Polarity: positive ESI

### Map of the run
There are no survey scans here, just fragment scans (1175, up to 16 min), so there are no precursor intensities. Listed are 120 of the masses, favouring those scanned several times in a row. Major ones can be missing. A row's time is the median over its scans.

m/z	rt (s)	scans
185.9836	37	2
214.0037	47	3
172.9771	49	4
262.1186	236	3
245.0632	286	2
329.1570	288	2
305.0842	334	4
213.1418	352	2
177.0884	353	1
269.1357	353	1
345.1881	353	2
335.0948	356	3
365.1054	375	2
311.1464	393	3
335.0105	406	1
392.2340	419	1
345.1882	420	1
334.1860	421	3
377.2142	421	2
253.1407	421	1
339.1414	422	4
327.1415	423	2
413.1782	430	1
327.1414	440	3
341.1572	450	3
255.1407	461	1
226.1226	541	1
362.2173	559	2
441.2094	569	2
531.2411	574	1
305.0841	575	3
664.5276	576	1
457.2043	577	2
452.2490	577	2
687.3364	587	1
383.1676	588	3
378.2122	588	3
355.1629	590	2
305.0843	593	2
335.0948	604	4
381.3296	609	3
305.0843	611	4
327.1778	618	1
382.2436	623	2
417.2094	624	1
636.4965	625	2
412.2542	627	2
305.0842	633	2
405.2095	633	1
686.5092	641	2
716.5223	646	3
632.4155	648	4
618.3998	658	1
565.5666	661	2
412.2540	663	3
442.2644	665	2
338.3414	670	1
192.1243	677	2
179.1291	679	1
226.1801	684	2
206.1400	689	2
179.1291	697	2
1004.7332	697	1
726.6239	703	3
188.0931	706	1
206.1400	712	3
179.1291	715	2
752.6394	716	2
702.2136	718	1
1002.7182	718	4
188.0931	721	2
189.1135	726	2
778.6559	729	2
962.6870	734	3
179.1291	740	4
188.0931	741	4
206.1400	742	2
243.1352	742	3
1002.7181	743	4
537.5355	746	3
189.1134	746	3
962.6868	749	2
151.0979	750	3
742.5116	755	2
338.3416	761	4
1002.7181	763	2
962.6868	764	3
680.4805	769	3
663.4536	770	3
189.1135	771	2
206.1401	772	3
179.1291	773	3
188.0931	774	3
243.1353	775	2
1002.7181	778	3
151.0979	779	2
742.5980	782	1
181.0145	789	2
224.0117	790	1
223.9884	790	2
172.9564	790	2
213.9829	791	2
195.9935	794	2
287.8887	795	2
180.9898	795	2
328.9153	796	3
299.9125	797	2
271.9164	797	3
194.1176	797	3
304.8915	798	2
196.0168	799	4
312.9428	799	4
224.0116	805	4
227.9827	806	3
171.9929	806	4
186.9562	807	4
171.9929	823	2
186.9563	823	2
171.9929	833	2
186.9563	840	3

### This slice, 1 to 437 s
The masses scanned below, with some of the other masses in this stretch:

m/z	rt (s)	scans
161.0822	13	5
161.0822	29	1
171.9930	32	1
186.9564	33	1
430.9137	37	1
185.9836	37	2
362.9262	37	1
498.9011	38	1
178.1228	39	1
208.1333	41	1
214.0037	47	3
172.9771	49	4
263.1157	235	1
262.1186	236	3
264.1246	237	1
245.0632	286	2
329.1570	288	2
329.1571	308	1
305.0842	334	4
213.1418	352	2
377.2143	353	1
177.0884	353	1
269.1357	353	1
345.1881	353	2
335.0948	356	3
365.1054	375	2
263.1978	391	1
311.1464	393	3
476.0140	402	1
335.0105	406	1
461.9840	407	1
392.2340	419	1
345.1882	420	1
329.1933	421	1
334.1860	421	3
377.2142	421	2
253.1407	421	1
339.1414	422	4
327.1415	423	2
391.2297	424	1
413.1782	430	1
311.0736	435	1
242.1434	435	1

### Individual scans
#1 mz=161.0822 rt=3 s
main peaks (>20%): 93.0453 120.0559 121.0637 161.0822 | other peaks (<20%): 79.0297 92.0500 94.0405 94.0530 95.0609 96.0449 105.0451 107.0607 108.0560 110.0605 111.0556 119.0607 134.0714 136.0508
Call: Fragments: 120.0559 C6H6N3+, 119.0607 C7H7N2+, 95.0609 C5H7N2+, 93.0453 C5H5N2+. Ion formula C8H9N4+; adduct and structure open.

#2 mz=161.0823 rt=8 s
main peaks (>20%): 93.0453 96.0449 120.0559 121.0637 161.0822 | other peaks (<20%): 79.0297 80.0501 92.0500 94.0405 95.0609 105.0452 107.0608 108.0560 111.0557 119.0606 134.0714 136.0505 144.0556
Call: Assigned product ions: 134.0714 C7H8N3+, 120.0559 C6H6N3+, 119.0606 C7H7N2+, 93.0453 C5H5N2+. Ion formula C8H9N4+; adduct and structure open.

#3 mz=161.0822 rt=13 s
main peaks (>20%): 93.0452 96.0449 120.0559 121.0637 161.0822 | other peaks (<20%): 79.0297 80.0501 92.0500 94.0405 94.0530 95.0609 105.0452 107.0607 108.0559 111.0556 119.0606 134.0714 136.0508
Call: Fragments: 120.0559 C6H6N3+, 93.0452 C5H5N2+. Ion formula C8H9N4+; adduct and structure open.

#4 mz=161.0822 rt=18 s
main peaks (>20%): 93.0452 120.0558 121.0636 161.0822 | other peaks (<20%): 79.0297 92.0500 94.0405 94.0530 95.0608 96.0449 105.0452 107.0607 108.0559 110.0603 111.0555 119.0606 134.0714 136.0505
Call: Fragment formulas: 134.0714 C7H8N3+, 120.0558 C6H6N3+, 119.0606 C7H7N2+, 95.0608 C5H7N2+, 93.0452 C5H5N2+, 79.0297 C4H3N2+. Ion formula C8H9N4+; adduct and structure open.

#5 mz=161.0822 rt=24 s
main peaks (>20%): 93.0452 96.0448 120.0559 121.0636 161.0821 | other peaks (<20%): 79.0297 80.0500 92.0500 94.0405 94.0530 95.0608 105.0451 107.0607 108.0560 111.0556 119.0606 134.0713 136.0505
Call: Fragments: 120.0559 C6H6N3+, 93.0452 C5H5N2+. Ion formula C8H9N4+; adduct and structure open.

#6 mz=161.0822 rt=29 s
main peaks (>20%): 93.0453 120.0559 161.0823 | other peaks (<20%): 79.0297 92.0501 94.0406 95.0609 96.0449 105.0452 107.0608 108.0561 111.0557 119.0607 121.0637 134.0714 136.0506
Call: Ion formula C8H9N4+; adduct and structure open.

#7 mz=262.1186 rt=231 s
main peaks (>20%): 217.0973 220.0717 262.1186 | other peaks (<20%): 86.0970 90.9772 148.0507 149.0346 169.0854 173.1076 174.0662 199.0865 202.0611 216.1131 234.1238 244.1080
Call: Fragments: 220.0717 C10H10N3O3+, 217.0973 C12H13N2O2+. Neutral formula C13H15N3O3 ([M+H]+); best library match Imazapyr, SMILES CC(C)C1(C)N=C(c2ncccc2C(=O)O)NC1=O. A positional isomer or stereoisomer could give the same spectrum.

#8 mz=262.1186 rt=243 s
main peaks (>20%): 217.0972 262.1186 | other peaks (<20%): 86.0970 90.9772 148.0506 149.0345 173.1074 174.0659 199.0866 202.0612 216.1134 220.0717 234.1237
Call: Losses: CO (carbon monoxide) to 234.1237, C3H6 (propene) to 220.0717, CH3NO (formamide (or NH3 + CO)) to 217.0972. Putatively Imazapyr (C13H15N3O3, [M+H]+): CC(C)C1(C)N=C(c2ncccc2C(=O)O)NC1=O Stereochemistry is not determined.

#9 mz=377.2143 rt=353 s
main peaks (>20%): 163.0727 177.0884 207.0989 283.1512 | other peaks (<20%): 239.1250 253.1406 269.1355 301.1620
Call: Assigned product ions: 301.1620 C11H21N6O4+, 253.1406 C9H21N2O6+, 239.1250 C8H19N2O6+. Level 2: C14H28N6O6 | [M+H]+ | O(C)CN(CO)c1nc(N(COC)COC)nc(N(COC)COC)n1 A positional isomer or stereoisomer could give the same spectrum.

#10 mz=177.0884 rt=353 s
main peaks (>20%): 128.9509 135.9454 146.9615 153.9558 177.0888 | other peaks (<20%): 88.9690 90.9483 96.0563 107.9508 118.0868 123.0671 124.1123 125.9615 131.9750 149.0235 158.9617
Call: Reads as inorganic or metal-containing ion.

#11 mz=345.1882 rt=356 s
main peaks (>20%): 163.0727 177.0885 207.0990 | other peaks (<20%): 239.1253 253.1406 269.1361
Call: Ion formula probably C13H25N6O5+. This ion alone may not settle the call.

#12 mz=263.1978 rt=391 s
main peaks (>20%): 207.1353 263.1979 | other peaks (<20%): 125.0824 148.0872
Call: Likely formula C13H22N6 ([M+H]+, ion C13H23N6+).
Ranked candidates for C13H22N6 [M+H]+:
  CC(C)(C)Nc1nc(NC2CC2)nc(NC2CC2)n1 (in silico): 16%
  C=CCNc1nc(NCC=C)nc(NC(C)(C)C)n1 (in silico): 3%
  something else: 81%

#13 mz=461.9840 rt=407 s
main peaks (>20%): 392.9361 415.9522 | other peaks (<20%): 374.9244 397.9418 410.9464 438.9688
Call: Reads as inorganic or metal-containing ion.

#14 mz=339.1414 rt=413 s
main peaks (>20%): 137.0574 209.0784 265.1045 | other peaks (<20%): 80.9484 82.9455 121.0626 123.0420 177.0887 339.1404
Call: Peaks explained: 209.0784 C9H14NaO4+, 137.0574 C6H10NaO2+, 123.0420 C5H8NaO2+, 121.0626 C6H10NaO+. Likely formula C15H24O7 ([M+Na]+, ion C15H24NaO7+).

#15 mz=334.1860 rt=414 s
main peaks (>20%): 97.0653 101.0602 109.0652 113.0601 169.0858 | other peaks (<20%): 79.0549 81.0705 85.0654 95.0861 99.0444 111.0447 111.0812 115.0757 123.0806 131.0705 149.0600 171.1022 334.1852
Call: Comes out with scan 14, and together they fit one molecule, C15H24O7, as [M+Na]+ there and [M+NH4]+ here. That would make the ion C15H28NO7+.

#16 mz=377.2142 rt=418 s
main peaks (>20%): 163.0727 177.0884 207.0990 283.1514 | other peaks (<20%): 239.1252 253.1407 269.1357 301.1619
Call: Assigned ions: 301.1619 C11H21N6O4+, 283.1514 C11H19N6O3+, 253.1407 C9H21N2O6+, 239.1252 C8H19N2O6+. [M+H]+ of C14H28N6O6; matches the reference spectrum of COCN(CO)c1nc(N(COC)COC)nc(N(COC)COC)n1.

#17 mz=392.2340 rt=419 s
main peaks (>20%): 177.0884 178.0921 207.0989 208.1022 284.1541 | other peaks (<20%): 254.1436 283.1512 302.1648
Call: Ion formula probably C15H31N6O6+. What was isolated is the M+1 isotope of that ion.

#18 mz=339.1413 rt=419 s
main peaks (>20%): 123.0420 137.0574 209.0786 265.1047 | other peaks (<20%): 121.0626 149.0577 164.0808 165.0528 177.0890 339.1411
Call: Likely formula C15H24O7 ([M+Na]+, ion C15H24NaO7+).

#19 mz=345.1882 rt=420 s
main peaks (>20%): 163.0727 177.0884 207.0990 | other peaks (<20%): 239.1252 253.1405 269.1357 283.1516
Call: Ion formula probably C13H25N6O5+. This ion alone may not settle the call.

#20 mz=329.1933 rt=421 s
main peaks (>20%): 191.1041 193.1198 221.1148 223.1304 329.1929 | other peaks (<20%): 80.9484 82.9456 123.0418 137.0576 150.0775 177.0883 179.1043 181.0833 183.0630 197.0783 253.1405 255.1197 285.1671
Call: No formula scored well. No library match.

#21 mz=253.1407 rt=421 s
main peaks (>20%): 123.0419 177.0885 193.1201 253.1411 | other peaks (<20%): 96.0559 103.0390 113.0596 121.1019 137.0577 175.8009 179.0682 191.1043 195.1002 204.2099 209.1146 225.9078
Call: Precursor loses C2H4O2 to 193.1201. Fragments with one fitting formula: 103.0390 C4H7O3+, 96.0559 C4H6N3+. No formula scored well. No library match.

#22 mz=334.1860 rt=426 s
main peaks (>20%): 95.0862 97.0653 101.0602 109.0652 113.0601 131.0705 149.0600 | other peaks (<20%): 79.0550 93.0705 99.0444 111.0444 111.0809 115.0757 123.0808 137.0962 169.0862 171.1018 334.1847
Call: This mass peaks at the same time as that of scan 14, and the two masses fit one molecule, C15H24O7, as [M+Na]+ there and [M+NH4]+ here. That would make the ion C15H28NO7+.
Ranked candidates for C15H24O7 [M+NH4]+:
  CC1(C)OCC(C2OC(C)(C)OC2C2OC(C)(C)OC2=O)O1: 11%
  something else: 89%

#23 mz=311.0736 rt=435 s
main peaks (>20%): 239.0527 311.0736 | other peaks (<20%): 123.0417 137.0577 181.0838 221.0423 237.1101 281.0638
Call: Precursor loses CH2O to 281.0638. Peaks explained: 281.0638 C11H14NaO7+, 239.0527 C9H12NaO6+, 221.0423 C9H10NaO5+, 181.0838 C8H14NaO3+, 137.0577 C6H10NaO2+, 123.0417 C5H8NaO2+. Likely formula C12H16O8 ([M+Na]+, ion C12H16NaO8+).

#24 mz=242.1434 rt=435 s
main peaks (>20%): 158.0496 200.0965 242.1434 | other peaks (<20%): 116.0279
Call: Fragment formulas: 200.0965 C7H14N5S+, 116.0279 C3H6N3S+. Level 2: Prometryn | C10H19N5S | [M+H]+ | CSc1nc(NC(C)C)nc(NC(C)C)n1. Class: Triazines.

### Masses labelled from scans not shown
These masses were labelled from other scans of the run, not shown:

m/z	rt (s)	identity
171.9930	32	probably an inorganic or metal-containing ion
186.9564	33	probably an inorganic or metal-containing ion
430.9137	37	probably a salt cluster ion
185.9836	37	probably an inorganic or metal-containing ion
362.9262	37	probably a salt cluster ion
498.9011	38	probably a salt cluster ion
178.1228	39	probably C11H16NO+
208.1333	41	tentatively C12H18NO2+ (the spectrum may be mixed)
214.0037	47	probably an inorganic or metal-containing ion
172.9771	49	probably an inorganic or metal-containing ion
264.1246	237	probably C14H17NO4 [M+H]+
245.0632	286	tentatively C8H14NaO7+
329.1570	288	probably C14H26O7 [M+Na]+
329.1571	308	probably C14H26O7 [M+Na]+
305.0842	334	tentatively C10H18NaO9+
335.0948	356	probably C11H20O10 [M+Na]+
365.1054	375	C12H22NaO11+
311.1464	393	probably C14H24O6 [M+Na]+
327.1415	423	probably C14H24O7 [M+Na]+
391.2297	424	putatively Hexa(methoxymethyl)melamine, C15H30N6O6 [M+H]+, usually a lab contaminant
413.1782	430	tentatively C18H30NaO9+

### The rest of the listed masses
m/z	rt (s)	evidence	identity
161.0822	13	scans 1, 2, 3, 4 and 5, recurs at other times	C8H9N4+ (perhaps background, or a peak's tail)
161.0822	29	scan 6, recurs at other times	C8H9N4+ (perhaps background, or a peak's tail)
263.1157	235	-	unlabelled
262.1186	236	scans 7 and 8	putatively Imazapyr, C13H15N3O3 [M+H]+
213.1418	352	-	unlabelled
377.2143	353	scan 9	putatively COCN(CO)c1nc(N(COC)COC)nc(N(COC)COC)n1, C14H28N6O6 [M+H]+, usually a lab contaminant
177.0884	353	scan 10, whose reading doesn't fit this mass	unlabelled
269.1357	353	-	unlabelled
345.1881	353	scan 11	tentatively C13H25N6O5+
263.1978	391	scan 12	probably C13H22N6 [M+H]+
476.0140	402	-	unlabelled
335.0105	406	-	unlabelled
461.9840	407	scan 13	probably an inorganic or metal-containing ion
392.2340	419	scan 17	perhaps an isotope peak of C15H31N6O6+
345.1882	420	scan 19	tentatively C13H25N6O5+
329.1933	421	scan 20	unlabelled
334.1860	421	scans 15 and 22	probably C15H24O7 [M+NH4]+
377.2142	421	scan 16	putatively COCN(CO)c1nc(N(COC)COC)nc(N(COC)COC)n1, C14H28N6O6 [M+H]+, usually a lab contaminant
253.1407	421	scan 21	unlabelled
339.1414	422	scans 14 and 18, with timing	probably [M+Na]+ of the molecule that gives 334.1860 (C15H24O7)
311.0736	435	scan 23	probably C12H16O8 [M+Na]+
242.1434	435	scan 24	putatively Prometryn, C10H19N5S [M+H]+

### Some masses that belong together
- At 421 s, 2 masses probably come from one molecule, C15H24O7: 334.1860 [M+NH4]+ and 339.1414 [M+Na]+.